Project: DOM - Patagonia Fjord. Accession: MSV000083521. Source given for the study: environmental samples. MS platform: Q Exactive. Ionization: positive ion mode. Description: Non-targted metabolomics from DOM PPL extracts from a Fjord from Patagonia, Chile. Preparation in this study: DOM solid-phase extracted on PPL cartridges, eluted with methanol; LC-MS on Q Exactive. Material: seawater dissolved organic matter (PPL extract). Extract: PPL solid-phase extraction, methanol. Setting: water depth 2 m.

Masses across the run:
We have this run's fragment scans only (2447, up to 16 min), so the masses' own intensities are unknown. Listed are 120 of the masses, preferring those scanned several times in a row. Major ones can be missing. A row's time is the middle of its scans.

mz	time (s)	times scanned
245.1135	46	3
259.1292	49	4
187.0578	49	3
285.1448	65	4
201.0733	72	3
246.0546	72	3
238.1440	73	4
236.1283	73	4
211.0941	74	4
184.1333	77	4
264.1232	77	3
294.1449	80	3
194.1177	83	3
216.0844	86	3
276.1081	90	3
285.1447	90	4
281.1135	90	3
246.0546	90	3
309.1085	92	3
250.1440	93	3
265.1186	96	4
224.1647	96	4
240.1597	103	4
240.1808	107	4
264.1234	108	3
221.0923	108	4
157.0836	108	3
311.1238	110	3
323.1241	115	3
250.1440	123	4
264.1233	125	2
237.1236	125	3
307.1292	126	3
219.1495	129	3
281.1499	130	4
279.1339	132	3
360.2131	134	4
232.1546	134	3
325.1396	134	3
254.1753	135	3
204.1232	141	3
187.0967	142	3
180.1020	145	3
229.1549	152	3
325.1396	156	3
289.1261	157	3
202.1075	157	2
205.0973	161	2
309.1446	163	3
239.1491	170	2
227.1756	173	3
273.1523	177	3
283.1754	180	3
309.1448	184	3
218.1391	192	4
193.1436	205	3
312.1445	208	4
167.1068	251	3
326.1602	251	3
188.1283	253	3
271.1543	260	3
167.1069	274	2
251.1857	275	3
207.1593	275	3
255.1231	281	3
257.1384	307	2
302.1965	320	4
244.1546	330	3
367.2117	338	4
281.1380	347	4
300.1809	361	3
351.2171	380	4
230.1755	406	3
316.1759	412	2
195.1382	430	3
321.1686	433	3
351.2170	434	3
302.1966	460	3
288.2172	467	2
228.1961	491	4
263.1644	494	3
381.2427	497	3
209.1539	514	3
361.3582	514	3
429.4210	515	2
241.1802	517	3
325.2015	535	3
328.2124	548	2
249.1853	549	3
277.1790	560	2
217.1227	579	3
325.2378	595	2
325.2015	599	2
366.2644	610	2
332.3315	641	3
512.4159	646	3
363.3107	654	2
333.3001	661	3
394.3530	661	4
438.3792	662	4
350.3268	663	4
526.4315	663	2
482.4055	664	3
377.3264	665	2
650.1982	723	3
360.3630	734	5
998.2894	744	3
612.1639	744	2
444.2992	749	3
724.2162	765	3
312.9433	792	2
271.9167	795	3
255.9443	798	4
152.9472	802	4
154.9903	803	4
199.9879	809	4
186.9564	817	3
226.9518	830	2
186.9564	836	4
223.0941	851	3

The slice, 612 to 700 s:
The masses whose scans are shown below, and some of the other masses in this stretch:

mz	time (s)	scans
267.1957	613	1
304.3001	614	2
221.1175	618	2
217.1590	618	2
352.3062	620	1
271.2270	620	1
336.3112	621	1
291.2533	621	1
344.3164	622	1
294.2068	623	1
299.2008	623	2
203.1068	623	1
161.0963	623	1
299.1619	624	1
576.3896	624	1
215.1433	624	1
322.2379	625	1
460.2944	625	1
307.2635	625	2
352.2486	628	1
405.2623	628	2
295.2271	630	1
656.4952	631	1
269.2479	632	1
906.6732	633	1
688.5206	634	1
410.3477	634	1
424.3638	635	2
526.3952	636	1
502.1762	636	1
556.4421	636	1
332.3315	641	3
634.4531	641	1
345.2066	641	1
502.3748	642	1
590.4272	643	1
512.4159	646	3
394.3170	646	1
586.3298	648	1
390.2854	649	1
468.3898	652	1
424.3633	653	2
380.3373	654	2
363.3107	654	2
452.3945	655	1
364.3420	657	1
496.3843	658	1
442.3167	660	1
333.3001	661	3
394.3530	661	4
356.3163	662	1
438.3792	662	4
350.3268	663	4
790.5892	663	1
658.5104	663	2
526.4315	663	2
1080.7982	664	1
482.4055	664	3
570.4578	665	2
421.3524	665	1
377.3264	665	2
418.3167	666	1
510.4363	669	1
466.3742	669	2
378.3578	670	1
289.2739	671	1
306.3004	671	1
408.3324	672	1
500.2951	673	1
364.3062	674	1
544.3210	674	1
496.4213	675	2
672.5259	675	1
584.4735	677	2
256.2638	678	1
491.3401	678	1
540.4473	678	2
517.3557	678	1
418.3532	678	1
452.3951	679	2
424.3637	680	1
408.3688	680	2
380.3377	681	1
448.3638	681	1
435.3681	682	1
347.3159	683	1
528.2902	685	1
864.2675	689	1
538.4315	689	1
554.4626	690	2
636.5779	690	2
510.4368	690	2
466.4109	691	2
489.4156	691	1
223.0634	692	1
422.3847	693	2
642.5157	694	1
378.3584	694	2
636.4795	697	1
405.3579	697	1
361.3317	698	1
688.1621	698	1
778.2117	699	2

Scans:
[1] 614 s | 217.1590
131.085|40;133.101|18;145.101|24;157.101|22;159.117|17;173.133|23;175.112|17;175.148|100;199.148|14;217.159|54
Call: Ion formula C15H21O+; adduct and structure open.
Annotated peaks: 131.085 C10H11+ (C5H10O lost); 145.101 C11H13+ (C4H8O lost); 157.101 C12H13+ (C3H8O lost); 159.117 C12H15+ (C3H6O lost); 173.133 C13H17+ (C2H4O lost); 175.112 C12H15O+ (C3H6 lost); 175.148 C13H19+ (C2H2O lost); 199.148 C15H19+ (H2O lost); 217.159 precursor

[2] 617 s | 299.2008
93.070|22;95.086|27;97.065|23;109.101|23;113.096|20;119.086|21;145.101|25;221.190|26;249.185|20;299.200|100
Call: Ion formula C20H27O2+; adduct and structure open.
Annotated peaks: 93.070 C7H9+; 95.086 C7H11+; 97.065 C6H9O+; 109.101 C8H13+ (C12H14O2 lost); 113.096 C7H13O+ (C13H14O lost); 119.086 C9H11+ (C11H16O2 lost); 145.101 C11H13+ (C9H14O2 lost); 249.185 C16H25O2+ (C4H2 lost); 299.200 precursor

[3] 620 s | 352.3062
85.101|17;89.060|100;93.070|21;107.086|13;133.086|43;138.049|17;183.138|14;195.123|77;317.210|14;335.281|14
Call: By mass alone: 107.086 C8H11+, 93.070 C7H9+, 89.060 C4H9O2+, 85.101 C6H13+.

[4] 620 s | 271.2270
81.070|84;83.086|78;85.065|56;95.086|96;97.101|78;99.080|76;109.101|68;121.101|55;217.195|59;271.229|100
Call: Level 3: related to the [M+H]+ ion of 12-Hydroxy lauric acid, O=C(O)CCCCCCCCCCCO, with +C4H6 (+54.0470 Da). Formula C16H30O3, [M+H]+. The scaffold is a hypothesis.
Annotated peaks: 81.070 C6H9+ (C10H22O3 lost); 83.086 C6H11+ (C10H20O3 lost); 85.065 C5H9O+ (C11H22O2 lost); 95.086 C7H11+ (C9H20O3 lost); 97.101 C7H13+ (C9H18O3 lost); 99.080 C6H11O+ (C10H20O2 lost); 109.101 C8H13+ (C8H18O3 lost); 217.195 C16H25+ (3 H2O lost); 271.229 precursor

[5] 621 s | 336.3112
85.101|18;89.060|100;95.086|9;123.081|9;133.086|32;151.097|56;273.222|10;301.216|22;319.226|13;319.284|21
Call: [M+NH4]+ of C18H38O4: Triethylene Glycol Monododecyl Ether, CCCCCCCCCCCCOCCOCCOCCO, or an isomer much like it.
Annotated peaks: 85.101 C6H13+; 95.086 C7H11+; 151.097 C6H15O4+ (C12H27N lost); 319.284 C18H39O4+ (NH3 lost)
Candidates for C18H38O4 [M+NH4]+, with the chance of each: Triethylene Glycol Monododecyl Ether, CCCCCCCCCCCCOCCOCCOCCO: 37%; 2-[2-[2-(3-methylundecoxy)ethoxy]ethoxy]ethanol, CCCCCCCCC(C)CCOCCOCCOCCO: 3%; none of these: 60%

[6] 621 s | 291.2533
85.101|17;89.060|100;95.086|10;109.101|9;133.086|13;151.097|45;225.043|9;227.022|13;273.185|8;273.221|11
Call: Ion formula C16H35O4+; adduct and structure open. May be an in-source fragment.
Annotated peaks: 85.101 C6H13+; 95.086 C7H11+; 109.101 C8H13+; 151.097 C6H15O4+ (C10H20 lost)

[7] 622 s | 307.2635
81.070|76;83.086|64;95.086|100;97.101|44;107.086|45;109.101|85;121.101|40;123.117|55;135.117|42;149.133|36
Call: Ion C20H35O2+, likely [M+H]+ of C20H34O2; structure open.
Annotated peaks: 81.070 C6H9+; 83.086 C6H11+; 95.086 C7H11+; 97.101 C7H13+; 107.086 C8H11+; 109.101 C8H13+ (C12H22O2 lost); 123.117 C9H15+ (C11H20O2 lost); 135.117 C10H15+ (C10H20O2 lost); 149.133 C11H17+ (C9H18O2 lost)

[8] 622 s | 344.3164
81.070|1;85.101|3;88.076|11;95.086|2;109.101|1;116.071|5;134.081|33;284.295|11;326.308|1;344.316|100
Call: Ion C20H42NO3+, likely [M+H]+ of C20H41NO3; structure open.
Annotated peaks: 85.101 C6H13+; 88.076 C4H10NO+; 95.086 C7H11+; 116.071 C5H10NO2+; 134.081 C5H12NO3+; 284.295 C18H38NO+ (C2H4O2 lost); 344.316 precursor

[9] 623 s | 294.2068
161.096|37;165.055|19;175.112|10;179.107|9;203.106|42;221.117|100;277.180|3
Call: Ion formula C17H28NO3+; adduct and structure open. Class: Benzene and substituted derivatives.
Annotated peaks: 161.096 C11H13O+ (C6H15NO2 lost); 165.055 C9H9O3+ (C8H19N lost); 175.112 C12H15O+ (C5H13NO2 lost); 179.107 C11H15O2+ (C6H13NO lost); 221.117 C13H17O3+ (C4H11N lost)

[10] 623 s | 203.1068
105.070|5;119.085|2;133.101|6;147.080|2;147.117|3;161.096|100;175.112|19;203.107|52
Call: Ion formula C13H15O2+; adduct and structure open.
Annotated peaks: 105.070 C8H9+ (C5H6O2 lost); 161.096 C11H13O+ (C2H2O lost); 175.112 C12H15O+ (CO lost); 203.107 precursor

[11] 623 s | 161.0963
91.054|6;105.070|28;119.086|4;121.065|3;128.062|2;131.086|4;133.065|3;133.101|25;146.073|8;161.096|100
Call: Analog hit: 4-Phenyl-3-buten-2-one | CC(=O)C=Cc1ccccc1 | [M+H]+ | delta +14.0157 | +CH2. Likely C11H12O, observed as [M+H]+. Probably one more CH2 (methylated form or homolog); the site is not known. The formula is firmer than the structure.
Annotated peaks: 91.054 C7H7+ (C4H6O lost); 105.070 C8H9+ (C3H4O lost); 119.086 C9H11+ (C2H2O lost); 121.065 C8H9O+ (C3H4 lost); 131.086 C10H11+ (CH2O lost); 146.073 C10H10O+•; 161.096 precursor

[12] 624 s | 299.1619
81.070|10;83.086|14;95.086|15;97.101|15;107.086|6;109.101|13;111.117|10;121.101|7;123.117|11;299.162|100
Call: Ion C17H24NaO3+, likely [M+Na]+ of C17H24O3; structure open.
Annotated peaks: 81.070 C6H9+; 83.086 C6H11+; 95.086 C7H11+; 97.101 C7H13+; 107.086 C8H11+ (C9H13NaO3 lost); 109.101 C8H13+ (C9H11NaO3 lost); 111.117 C8H15+ (C9H9NaO3 lost); 123.117 C9H15+ (C8H9NaO3 lost); 299.162 precursor

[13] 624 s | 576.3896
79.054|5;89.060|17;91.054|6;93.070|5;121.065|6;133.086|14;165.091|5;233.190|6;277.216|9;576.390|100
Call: Ion formula C33H54NO7+; adduct and structure open. This scan alone may not settle the call.
Annotated peaks: 79.054 C6H7+; 91.054 C7H7+; 93.070 C7H9+; 121.065 C8H9O+; 165.091 C10H13O2+; 233.190 C16H25O+; 277.216 C18H29O2+; 576.390 precursor

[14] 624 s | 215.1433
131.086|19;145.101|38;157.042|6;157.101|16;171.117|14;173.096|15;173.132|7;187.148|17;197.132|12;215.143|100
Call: Ion formula C15H19O+; adduct and structure open. Class: Prenol lipids.
Annotated peaks: 131.086 C10H11+ (C5H8O lost); 145.101 C11H13+ (C4H6O lost); 157.101 C12H13+ (C3H6O lost); 171.117 C13H15+ (C2H4O lost); 173.096 C12H13O+ (C3H6 lost); 173.132 C13H17+ (C2H2O lost); 187.148 C14H19+ (CO lost); 197.132 C15H17+ (H2O lost); 215.143 precursor

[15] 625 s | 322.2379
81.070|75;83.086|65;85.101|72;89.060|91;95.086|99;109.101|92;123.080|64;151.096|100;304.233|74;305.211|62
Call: Neutral losses: NH3 to 305.211. By mass alone: 109.101 C8H13+, 95.086 C7H11+, 89.060 C4H9O2+, 85.101 C6H13+, 83.086 C6H11+, 81.070 C6H9+.

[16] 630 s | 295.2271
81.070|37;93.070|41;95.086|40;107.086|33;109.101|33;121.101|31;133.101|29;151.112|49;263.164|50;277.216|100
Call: Ion C18H31O3+, likely [M+H]+ of C18H30O3; structure open.
Annotated peaks: 81.070 C6H9+; 93.070 C7H9+; 95.086 C7H11+; 107.086 C8H11+ (C10H20O3 lost); 109.101 C8H13+ (C10H18O3 lost); 151.112 C10H15O+ (C8H16O2 lost); 277.216 C18H29O2+ (H2O lost)

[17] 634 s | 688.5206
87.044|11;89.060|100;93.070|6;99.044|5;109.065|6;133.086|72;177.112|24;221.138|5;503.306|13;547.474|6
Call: Ion C34H74NO12+, likely [M+NH4]+ of C34H70O12; structure open.
Annotated peaks: 87.044 C4H7O2+; 89.060 C4H9O2+; 93.070 C7H9+; 99.044 C5H7O2+; 109.065 C7H9O+; 177.112 C8H17O4+; 221.138 C10H21O5+; 503.306 C22H47O12+ (C12H27N lost)
Candidates for C34H70O12 [M+NH4]+, with the chance of each: CCCCCCCCCCCCOCCOCCOCCOCCOCCOCCOCCOCCOCCOCCOCCO: 36%; CCCCCCCCCCC(C)OCCOCCOCCOCCOCCOCCOCCOCCOCCOCCOCCO (in silico): 4%; none of these: 60%

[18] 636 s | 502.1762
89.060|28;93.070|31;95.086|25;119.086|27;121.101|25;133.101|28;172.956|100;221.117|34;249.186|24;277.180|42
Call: Ion C24H34Cl2NO6+, likely [M+NH4]+ of C24H30Cl2O6; structure open.
Annotated peaks: 93.070 C7H9+; 95.086 C7H11+; 119.086 C9H11+; 172.956 C7H3Cl2O+; 221.117 C13H17O3+; 249.186 C16H25O2+; 277.180 C17H25O3+

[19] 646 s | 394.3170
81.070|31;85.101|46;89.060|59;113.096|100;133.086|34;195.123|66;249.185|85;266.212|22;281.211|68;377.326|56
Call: Tentatively 2-[2-[2-(2-hydroxyethoxy)ethoxy]ethoxy]ethyl dodecanoate, CCCCCCCCCCCC(=O)OCCOCCOCCOCCO or a related isomer (C20H40O6, [M+NH4]+). Class: Fatty Acyls. This scan alone may not settle the call.
Annotated peaks: 81.070 C6H9+; 85.101 C6H13+; 89.060 C4H9O2+; 113.096 C7H13O+; 195.123 C8H19O5+ (C12H25NO lost); 281.211 C17H29O3+
Candidates for C20H40O6 [M+NH4]+, with the chance of each: 2-[2-[2-(2-hydroxyethoxy)ethoxy]ethoxy]ethyl dodecanoate, CCCCCCCCCCCC(=O)OCCOCCOCCOCCO: 24%; none of these: 76%

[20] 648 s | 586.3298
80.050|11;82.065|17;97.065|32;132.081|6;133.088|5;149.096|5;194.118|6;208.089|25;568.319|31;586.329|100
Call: Neutral losses: H2O to 568.319. Formula candidates: C33H49NO6P+, score 0.87. Assuming C33H49NO6P+: assigned product ions: 568.319 C33H47NO5P+, 194.118 C11H16NO2+, 149.096 C10H13O+, 132.081 C9H10N+, 97.065 C6H9O+, 82.065 C5H8N+, 80.050 C5H6N+.

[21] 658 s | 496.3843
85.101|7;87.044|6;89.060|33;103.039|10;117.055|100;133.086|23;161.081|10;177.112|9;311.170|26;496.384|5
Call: Ion C25H54NO8+, likely [M+NH4]+ of C25H50O8; structure open.
Annotated peaks: 85.101 C6H13+; 87.044 C4H7O2+; 89.060 C4H9O2+; 103.039 C4H7O3+; 117.055 C5H9O3+; 161.081 C7H13O4+; 177.112 C8H17O4+; 311.170 C13H27O8+ (C12H27N lost); 496.384 precursor
Candidates for C25H50O8 [M+NH4]+, with the chance of each: CCCCCCCCCCCCOCCOCCOCCOCCOCCOCC(=O)OC: 18%; none of these: 82%

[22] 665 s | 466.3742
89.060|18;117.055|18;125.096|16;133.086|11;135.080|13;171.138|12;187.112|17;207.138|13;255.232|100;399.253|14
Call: Ion C24H52NO7+, likely [M+NH4]+ of C24H48O7; structure open. This scan alone may not settle the call.
Annotated peaks: 117.055 C5H9O3+; 125.096 C8H13O+; 135.080 C9H11O+; 171.138 C10H19O2+; 187.112 C13H15O+; 207.138 C13H19O2+; 255.232 C16H31O2+
Candidates for C24H48O7 [M+NH4]+, with the chance of each: CCCCCCCCCCCCCOCCOCCOCCOCCOCC(=O)OC: 26%; none of these: 74%

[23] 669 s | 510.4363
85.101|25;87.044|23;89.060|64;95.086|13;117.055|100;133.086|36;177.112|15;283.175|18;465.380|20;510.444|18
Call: Ion C27H60NO7+, likely [M+NH4]+ of C27H56O7; structure open. Class: Organooxygen compounds. This scan alone may not settle the call.
Annotated peaks: 85.101 C6H13+; 87.044 C4H7O2+; 95.086 C7H11+; 117.055 C5H9O3+; 283.175 C12H27O7+
Candidates for C27H56O7 [M+NH4]+, with the chance of each: CCCCCCCCCCCCCCCOCCOCCOCCOCCOCCOCCO: 15%; CCCCCCCCCCCCOCCOCCOCCOCCOCCOCCOC(C)C: 8%; none of these: 77%

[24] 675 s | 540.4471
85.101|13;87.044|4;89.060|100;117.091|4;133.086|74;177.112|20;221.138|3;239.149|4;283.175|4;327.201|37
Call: Tentatively CCCCCCCCCCCCCCOCCOCCOCCOCCOCCOCCOCCO or a related isomer (C28H58O8, [M+NH4]+).
Annotated peaks: 85.101 C6H13+; 239.149 C10H23O6+; 327.201 C14H31O8+

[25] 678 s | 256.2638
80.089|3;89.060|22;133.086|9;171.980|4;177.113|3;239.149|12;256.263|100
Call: Ion formula probably C16H34NO+. This spectrum alone may not be enough to confirm it.

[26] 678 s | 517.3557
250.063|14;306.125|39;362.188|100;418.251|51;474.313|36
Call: Formula candidates: C31H50ClN2O2+, score 0.17.

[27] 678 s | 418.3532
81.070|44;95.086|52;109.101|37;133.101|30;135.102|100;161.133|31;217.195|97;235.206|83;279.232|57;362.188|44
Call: By mass alone: 161.133 C12H17+, 135.102 C6H15O3+, 109.101 C8H13+, 95.086 C7H11+, 81.070 C6H9+. Formula candidates: C23H48NO5+, score 0.43.

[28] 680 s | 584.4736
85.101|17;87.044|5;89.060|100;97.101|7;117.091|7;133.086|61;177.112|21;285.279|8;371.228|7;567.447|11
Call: Tentatively CCCCCCCCCCCCCCOCCOCCOCCOCCOCCOCCOCCOCCO or a related isomer (C30H62O9, [M+NH4]+). Class: Organooxygen compounds.
Annotated peaks: 85.101 C6H13+; 87.044 C4H7O2+; 89.060 C4H9O2+; 97.101 C7H13+; 117.091 C6H13O2+; 177.112 C8H17O4+; 285.279 C18H37O2+; 371.228 C16H35O9+; 567.447 C30H63O9+ (NH3 lost)

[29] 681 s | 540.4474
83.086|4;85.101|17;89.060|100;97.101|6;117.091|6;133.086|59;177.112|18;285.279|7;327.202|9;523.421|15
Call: Tentatively CCCCCCCCCCCCCCOCCOCCOCCOCCOCCOCCOCCO or a related isomer (C28H58O8, [M+NH4]+). Class: Organooxygen compounds.
Annotated peaks: 83.086 C6H11+; 85.101 C6H13+; 97.101 C7H13+; 117.091 C6H13O2+; 285.279 C18H37O2+; 327.202 C14H31O8+; 523.421 C28H59O8+ (NH3 lost)

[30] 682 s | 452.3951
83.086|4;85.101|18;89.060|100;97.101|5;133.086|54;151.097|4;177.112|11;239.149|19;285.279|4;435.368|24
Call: Tentatively CCCCCCCCCCCCCCOCCOCCOCCOCCOCCO or a related isomer (C24H50O6, [M+NH4]+). Class: Organooxygen compounds.
Annotated peaks: 85.101 C6H13+; 97.101 C7H13+; 151.097 C6H15O4+; 239.149 C10H23O6+; 435.368 C24H51O6+ (NH3 lost)

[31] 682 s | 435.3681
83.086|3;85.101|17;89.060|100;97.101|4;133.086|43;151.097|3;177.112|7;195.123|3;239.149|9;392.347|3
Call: Elutes with scan 30, and together they fit one molecule, C24H50O6, as [M+NH4]+ there and [M+H]+ here. Tentatively CCCCCCCCCCCCCCOCCOCCOCCOCCOCCO or a related isomer (C24H50O6, [M+H]+). Class: Organooxygen compounds.
Annotated peaks: 85.101 C6H13+; 97.101 C7H13+; 239.149 C10H23O6+ (C14H28 lost)

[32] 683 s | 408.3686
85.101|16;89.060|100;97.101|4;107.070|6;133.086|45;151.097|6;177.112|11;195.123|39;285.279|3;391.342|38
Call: Tentatively 2-[2-[2-(2-tetradecoxyethoxy)ethoxy]ethoxy]ethanol, CCCCCCCCCCCCCCOCCOCCOCCOCCO or a related isomer (C22H46O5, [M+NH4]+).
Annotated peaks: 85.101 C6H13+; 107.070 C4H11O3+; 151.097 C6H15O4+; 195.123 C8H19O5+; 391.342 C22H47O5+ (NH3 lost)

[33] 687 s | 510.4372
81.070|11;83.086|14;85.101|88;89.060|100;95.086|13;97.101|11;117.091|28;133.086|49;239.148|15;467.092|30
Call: Tentatively CCCCCCCCCCCCCCCOCCOCCOCCOCCOCCOCCO or a related isomer (C27H56O7, [M+NH4]+). Class: Organooxygen compounds.
Annotated peaks: 81.070 C6H9+; 83.086 C6H11+; 85.101 C6H13+; 95.086 C7H11+; 97.101 C7H13+; 117.091 C6H13O2+; 239.148 C10H23O6+
Candidates for C27H56O7 [M+NH4]+, with the chance of each: CCCCCCCCCCCCCCCOCCOCCOCCOCCOCCOCCO: 29%; CCCCCCCCCCCCOCC(C)OCC(C)OCC(C)OCCOCCOCCO: 8%; CCCCCCCCCCCCCOCCOCCOCCOCCOCCOCCOCC: 4%; none of these: 59%

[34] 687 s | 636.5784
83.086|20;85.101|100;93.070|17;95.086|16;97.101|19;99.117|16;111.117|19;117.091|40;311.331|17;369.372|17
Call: By mass alone: 117.091 C6H13O2+, 111.117 C8H15+, 99.117 C7H15+, 97.101 C7H13+, 95.086 C7H11+, 93.070 C7H9+, 85.101 C6H13+, 83.086 C6H11+.

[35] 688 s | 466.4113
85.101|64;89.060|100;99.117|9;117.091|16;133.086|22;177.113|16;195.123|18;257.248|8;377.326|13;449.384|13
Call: Tentatively CCCCCCCCCCCCCCCOCCOCCOCCOCCOCCO or a related isomer (C25H52O6, [M+NH4]+).
Annotated peaks: 85.101 C6H13+; 99.117 C7H15+; 117.091 C6H13O2+; 195.123 C8H19O5+; 377.326 C21H45O5+ (C4H11NO lost); 449.384 C25H53O6+ (NH3 lost)
Candidates for C25H52O6 [M+NH4]+, with the chance of each: CCCCCCCCCCCCCCCOCCOCCOCCOCCOCCO: 27%; none of these: 73%

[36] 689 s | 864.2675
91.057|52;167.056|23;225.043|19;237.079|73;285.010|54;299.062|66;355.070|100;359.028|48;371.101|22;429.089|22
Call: Likely siloxane background ion.

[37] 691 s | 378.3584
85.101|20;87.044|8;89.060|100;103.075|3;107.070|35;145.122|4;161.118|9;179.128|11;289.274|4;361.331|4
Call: Ion formula probably C21H48NO4+.
Annotated peaks: 85.101 C6H13+; 87.044 C4H7O2+; 107.070 C4H11O3+; 145.122 C8H17O2+; 161.118 C8H17O3+; 179.128 C8H19O4+ (C13H29N lost); 289.274 C17H37O3+ (C4H11NO lost); 361.331 C21H45O4+ (NH3 lost)

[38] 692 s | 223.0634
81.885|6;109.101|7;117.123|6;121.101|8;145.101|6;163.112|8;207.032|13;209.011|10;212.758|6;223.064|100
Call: Likely siloxane background ion. This scan alone may not settle the call.

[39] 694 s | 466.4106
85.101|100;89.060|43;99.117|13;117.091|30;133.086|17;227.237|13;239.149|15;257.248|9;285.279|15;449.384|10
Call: Ion C25H56NO6+, likely [M+NH4]+ of C25H52O6; structure open. Class: Organooxygen compounds.
Annotated peaks: 85.101 C6H13+; 99.117 C7H15+; 117.091 C6H13O2+; 227.237 C15H31O+; 239.149 C10H23O6+; 449.384 C25H53O6+ (NH3 lost)
Candidates for C25H52O6 [M+NH4]+, with the chance of each: CCCCCCCCCCOCC(C)OCC(C)OCC(C)OCC(C)OCC(C)O (in silico): 19%; CCCCCCCCCCOC(C)COC(C)COC(C)COC(C)COC(C)CO: 4%; none of these: 77%

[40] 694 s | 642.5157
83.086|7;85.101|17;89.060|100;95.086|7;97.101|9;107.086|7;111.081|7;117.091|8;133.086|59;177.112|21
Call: Ion C33H72NO10+, likely [M+NH4]+ of C33H68O10; structure open. Class: Organooxygen compounds.
Annotated peaks: 83.086 C6H11+; 85.101 C6H13+; 89.060 C4H9O2+; 95.086 C7H11+; 97.101 C7H13+; 107.086 C8H11+; 111.081 C7H11O+; 117.091 C6H13O2+; 177.112 C8H17O4+
Candidates for C33H68O10 [M+NH4]+, with the chance of each: CCCCCCCCCCCCCCCOCCOCCOCCOCCOCCOCCOCCOCCOCCO: 51%; none of these: 49%

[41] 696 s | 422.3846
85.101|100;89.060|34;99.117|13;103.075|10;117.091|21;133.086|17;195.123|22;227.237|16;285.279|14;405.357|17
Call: Tentatively 2-[2-[2-(2-pentadecoxyethoxy)ethoxy]ethoxy]ethanol, CCCCCCCCCCCCCCCOCCOCCOCCOCCO or a related isomer (C23H48O5, [M+NH4]+). Class: Organooxygen compounds.
Annotated peaks: 85.101 C6H13+; 99.117 C7H15+; 103.075 C5H11O2+; 117.091 C6H13O2+; 195.123 C8H19O5+; 227.237 C15H31O+; 405.357 C23H49O5+ (NH3 lost)
Candidates for C23H48O5 [M+NH4]+, with the chance of each: 2-[2-[2-(2-pentadecoxyethoxy)ethoxy]ethoxy]ethanol, CCCCCCCCCCCCCCCOCCOCCOCCOCCO: 38%; 1-[2-[2-[2-(2-ethoxyethoxy)ethoxy]ethoxy]ethoxy]tridecane, CCCCCCCCCCCCCOCCOCCOCCOCCOCC: 4%; CC(C)CCCC(C)CCCC(C)CCOCCOCCOCCOCCO: 3%; none of these: 55%

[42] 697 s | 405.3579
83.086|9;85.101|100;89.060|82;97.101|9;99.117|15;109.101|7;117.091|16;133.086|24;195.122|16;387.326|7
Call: Comes out with scan 41, and together they fit one molecule, C23H48O5, as [M+NH4]+ there and [M+H]+ here. Tentatively 2-[2-[2-(2-pentadecoxyethoxy)ethoxy]ethoxy]ethanol, CCCCCCCCCCCCCCCOCCOCCOCCOCCO or a related isomer (C23H48O5, [M+H]+). Class: Organooxygen compounds.
Annotated peaks: 83.086 C6H11+; 85.101 C6H13+; 97.101 C7H13+; 99.117 C7H15+; 109.101 C8H13+; 117.091 C6H13O2+; 195.122 C8H19O5+

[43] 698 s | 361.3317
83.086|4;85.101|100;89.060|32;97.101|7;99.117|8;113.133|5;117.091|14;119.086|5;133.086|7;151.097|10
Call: Tentatively 2-[2-(2-pentadecoxyethoxy)ethoxy]ethanol, CCCCCCCCCCCCCCCOCCOCCOCCO or a related isomer (C21H44O4, [M+H]+).
Annotated peaks: 83.086 C6H11+; 85.101 C6H13+; 97.101 C7H13+; 99.117 C7H15+; 113.133 C8H17+; 117.091 C6H13O2+; 119.086 C9H11+; 151.097 C6H15O4+
Candidates for C21H44O4 [M+H]+, with the chance of each: 2-[2-(2-pentadecoxyethoxy)ethoxy]ethanol, CCCCCCCCCCCCCCCOCCOCCOCCO: 34%; 2-[2-[2-(3,7,11-trimethyldodecoxy)ethoxy]ethoxy]ethanol, CC(C)CCCC(C)CCCC(C)CCOCCOCCOCCO: 4%; none of these: 62%

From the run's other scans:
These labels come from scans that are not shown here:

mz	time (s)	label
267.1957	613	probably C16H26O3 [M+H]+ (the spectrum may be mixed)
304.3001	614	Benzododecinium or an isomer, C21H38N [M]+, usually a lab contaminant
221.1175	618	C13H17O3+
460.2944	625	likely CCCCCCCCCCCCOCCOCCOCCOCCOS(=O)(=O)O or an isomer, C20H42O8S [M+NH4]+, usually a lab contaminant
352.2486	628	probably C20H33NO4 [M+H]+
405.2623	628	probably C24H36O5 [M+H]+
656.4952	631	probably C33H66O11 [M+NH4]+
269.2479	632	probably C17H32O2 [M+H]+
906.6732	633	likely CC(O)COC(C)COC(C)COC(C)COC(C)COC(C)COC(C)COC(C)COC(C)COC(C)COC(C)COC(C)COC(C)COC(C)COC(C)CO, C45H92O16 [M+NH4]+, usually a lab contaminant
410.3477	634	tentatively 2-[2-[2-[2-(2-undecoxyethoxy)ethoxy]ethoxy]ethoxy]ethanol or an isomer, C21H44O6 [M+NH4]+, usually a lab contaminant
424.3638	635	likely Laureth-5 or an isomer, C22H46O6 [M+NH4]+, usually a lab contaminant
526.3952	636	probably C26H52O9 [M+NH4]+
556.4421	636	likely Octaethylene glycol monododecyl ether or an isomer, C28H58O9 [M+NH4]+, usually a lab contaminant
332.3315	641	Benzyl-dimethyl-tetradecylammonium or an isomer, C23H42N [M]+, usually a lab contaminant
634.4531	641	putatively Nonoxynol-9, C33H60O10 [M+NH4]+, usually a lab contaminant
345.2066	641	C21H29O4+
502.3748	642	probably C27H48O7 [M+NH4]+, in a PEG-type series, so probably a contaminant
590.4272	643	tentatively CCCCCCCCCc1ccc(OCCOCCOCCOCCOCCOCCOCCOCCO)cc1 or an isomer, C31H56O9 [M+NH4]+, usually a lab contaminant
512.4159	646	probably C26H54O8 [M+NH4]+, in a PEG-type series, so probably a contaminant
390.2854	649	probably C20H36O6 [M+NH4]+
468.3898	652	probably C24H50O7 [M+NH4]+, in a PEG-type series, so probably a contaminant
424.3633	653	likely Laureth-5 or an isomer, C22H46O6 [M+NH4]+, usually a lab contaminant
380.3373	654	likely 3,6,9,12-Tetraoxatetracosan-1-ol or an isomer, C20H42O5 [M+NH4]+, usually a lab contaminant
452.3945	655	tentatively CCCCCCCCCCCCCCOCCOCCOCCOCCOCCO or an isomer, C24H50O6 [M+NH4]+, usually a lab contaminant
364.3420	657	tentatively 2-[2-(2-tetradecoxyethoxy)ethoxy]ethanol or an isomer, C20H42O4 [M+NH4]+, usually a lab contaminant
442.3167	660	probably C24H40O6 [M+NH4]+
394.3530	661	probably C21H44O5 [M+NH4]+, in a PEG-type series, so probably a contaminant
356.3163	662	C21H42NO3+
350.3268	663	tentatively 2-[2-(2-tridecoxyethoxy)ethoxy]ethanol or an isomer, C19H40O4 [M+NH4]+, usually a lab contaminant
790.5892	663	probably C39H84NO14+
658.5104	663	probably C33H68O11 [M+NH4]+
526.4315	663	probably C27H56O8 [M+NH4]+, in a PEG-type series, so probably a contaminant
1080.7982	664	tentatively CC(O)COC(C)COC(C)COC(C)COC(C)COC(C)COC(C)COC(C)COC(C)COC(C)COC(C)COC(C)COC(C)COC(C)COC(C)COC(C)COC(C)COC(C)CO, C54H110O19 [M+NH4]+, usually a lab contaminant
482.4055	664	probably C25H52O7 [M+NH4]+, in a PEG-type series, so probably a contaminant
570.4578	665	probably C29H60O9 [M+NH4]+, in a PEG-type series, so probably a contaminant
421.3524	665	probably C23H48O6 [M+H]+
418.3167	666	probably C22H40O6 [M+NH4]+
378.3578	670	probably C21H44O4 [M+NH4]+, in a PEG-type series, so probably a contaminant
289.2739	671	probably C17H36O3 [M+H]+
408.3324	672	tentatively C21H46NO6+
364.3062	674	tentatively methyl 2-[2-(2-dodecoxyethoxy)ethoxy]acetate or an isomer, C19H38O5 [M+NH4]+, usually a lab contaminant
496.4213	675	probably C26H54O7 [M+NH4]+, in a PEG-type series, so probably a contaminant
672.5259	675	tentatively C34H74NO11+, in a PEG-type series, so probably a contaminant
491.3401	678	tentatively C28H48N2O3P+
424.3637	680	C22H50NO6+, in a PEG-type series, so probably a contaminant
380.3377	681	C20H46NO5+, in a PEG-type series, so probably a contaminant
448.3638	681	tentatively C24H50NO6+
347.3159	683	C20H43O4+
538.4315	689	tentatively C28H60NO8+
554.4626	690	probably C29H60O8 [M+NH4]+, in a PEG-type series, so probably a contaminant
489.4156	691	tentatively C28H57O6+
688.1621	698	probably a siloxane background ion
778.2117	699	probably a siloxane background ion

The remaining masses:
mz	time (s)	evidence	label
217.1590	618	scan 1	C15H21O+
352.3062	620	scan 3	unknown
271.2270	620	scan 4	probably C16H30O3 [M+H]+
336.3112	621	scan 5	Triethylene Glycol Monododecyl Ether or an isomer, C18H38O4 [M+NH4]+, usually a lab contaminant
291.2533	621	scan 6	probably C16H35O4+
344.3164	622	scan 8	probably C20H41NO3 [M+H]+
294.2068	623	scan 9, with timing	probably [M+NH4]+ of the molecule that gives 299.1619 (C17H24O3)
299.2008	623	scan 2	C20H27O2+
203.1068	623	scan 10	C13H15O2+
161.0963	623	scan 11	probably C11H12O [M+H]+
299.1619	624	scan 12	probably C17H24O3 [M+Na]+
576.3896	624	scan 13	probably C33H54NO7+
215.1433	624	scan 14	C15H19O+
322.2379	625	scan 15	unknown
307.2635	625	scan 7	probably C20H34O2 [M+H]+
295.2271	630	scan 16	probably C18H30O3 [M+H]+
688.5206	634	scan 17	probably C34H70O12 [M+NH4]+, in a PEG-type series, so probably a contaminant
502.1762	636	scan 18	probably C24H30Cl2O6 [M+NH4]+
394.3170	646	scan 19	tentatively 2-[2-[2-(2-hydroxyethoxy)ethoxy]ethoxy]ethyl dodecanoate or an isomer, C20H40O6 [M+NH4]+, usually a lab contaminant
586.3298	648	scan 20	unknown
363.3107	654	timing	probably [M+H]+ of the molecule that gives 380.3373 (likely 3,6,9,12-Tetraoxatetracosan-1-ol or an isomer), usually a lab contaminant
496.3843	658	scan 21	probably C25H50O8 [M+NH4]+
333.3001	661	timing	probably [M+H]+ of the molecule that gives 350.3268 (tentatively 2-[2-(2-tridecoxyethoxy)ethoxy]ethanol or an isomer), usually a lab contaminant
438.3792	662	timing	probably [M+NH4]+ of the molecule that gives 421.3524 (C23H48O6)
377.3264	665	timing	probably [M+H]+ of the molecule that gives 394.3530 (C21H44O5), in a PEG-type series, so probably a contaminant
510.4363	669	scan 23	probably C27H56O7 [M+NH4]+, in a PEG-type series, so probably a contaminant
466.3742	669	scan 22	probably C24H48O7 [M+NH4]+
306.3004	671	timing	probably [M+NH4]+ of the molecule that gives 289.2739 (C17H36O3)
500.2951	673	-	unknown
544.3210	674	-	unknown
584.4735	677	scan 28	tentatively CCCCCCCCCCCCCCOCCOCCOCCOCCOCCOCCOCCOCCO or an isomer, C30H62O9 [M+NH4]+, usually a lab contaminant
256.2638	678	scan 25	tentatively C16H34NO+
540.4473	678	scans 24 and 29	tentatively CCCCCCCCCCCCCCOCCOCCOCCOCCOCCOCCOCCO or an isomer, C28H58O8 [M+NH4]+, usually a lab contaminant
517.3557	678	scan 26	unknown
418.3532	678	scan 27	unknown
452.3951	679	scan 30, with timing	probably [M+NH4]+ of the molecule that gives 435.3681 (tentatively CCCCCCCCCCCCCCOCCOCCOCCOCCOCCO or an isomer), usually a lab contaminant
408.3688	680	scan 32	tentatively 2-[2-[2-(2-tetradecoxyethoxy)ethoxy]ethoxy]ethanol or an isomer, C22H46O5 [M+NH4]+, usually a lab contaminant
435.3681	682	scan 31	tentatively CCCCCCCCCCCCCCOCCOCCOCCOCCOCCO or an isomer, C24H50O6 [M+H]+, usually a lab contaminant
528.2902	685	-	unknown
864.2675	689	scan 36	probably a siloxane background ion
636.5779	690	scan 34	unknown
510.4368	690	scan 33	tentatively CCCCCCCCCCCCCCCOCCOCCOCCOCCOCCOCCO or an isomer, C27H56O7 [M+NH4]+, usually a lab contaminant
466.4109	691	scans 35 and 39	tentatively CCCCCCCCCCCCCCCOCCOCCOCCOCCOCCO or an isomer, C25H52O6 [M+NH4]+, usually a lab contaminant
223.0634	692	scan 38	probably a siloxane background ion
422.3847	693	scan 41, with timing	probably [M+NH4]+ of the molecule that gives 405.3579 (C23H48O5), usually a lab contaminant
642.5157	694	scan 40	probably C33H68O10 [M+NH4]+, in a PEG-type series, so probably a contaminant
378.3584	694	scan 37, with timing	probably [M+NH4]+ of the molecule that gives 361.3317 (tentatively 2-[2-(2-pentadecoxyethoxy)ethoxy]ethanol or an isomer), usually a lab contaminant
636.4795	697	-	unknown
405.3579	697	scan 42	tentatively 2-[2-[2-(2-pentadecoxyethoxy)ethoxy]ethoxy]ethanol or an isomer, C23H48O5 [M+H]+, usually a lab contaminant
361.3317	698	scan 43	tentatively 2-[2-(2-pentadecoxyethoxy)ethoxy]ethanol or an isomer, C21H44O4 [M+H]+, usually a lab contaminant

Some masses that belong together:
- At 624 s, 2 masses probably come from one molecule, C17H24O3: 299.1619 [M+Na]+ and 294.2068 [M+NH4]+.
- At 654 s, 2 masses probably come from one molecule, likely 3,6,9,12-Tetraoxatetracosan-1-ol or an isomer (C20H42O5), usually a lab contaminant: 380.3373 [M+NH4]+ and 363.3107 [M+H]+.
- At 661 s, 2 masses probably come from one molecule, C21H44O5, in a PEG-type series, so probably a contaminant: 394.3530 [M+NH4]+ and 377.3264 [M+H]+.
- At 663 s, 2 masses probably come from one molecule, tentatively 2-[2-(2-tridecoxyethoxy)ethoxy]ethanol or an isomer (C19H40O4), usually a lab contaminant: 350.3268 [M+NH4]+ and 333.3001 [M+H]+.
- At 665 s, 2 masses probably come from one molecule, C23H48O6: 421.3524 [M+H]+ and 438.3792 [M+NH4]+.
- At 671 s, 2 masses probably come from one molecule, C17H36O3: 289.2739 [M+H]+ and 306.3004 [M+NH4]+.
- At 682 s, 2 masses probably come from one molecule, tentatively CCCCCCCCCCCCCCOCCOCCOCCOCCOCCO or an isomer (C24H50O6), usually a lab contaminant: 435.3681 [M+H]+ and 452.3951 [M+NH4]+.
- At 697 s, 2 masses probably come from one molecule, tentatively 2-[2-[2-(2-pentadecoxyethoxy)ethoxy]ethoxy]ethanol or an isomer (C23H48O5), usually a lab contaminant: 405.3579 [M+H]+ and 422.3847 [M+NH4]+.
- At 698 s, 2 masses probably come from one molecule, tentatively 2-[2-(2-pentadecoxyethoxy)ethoxy]ethanol or an isomer (C21H44O4), usually a lab contaminant: 361.3317 [M+H]+ and 378.3584 [M+NH4]+.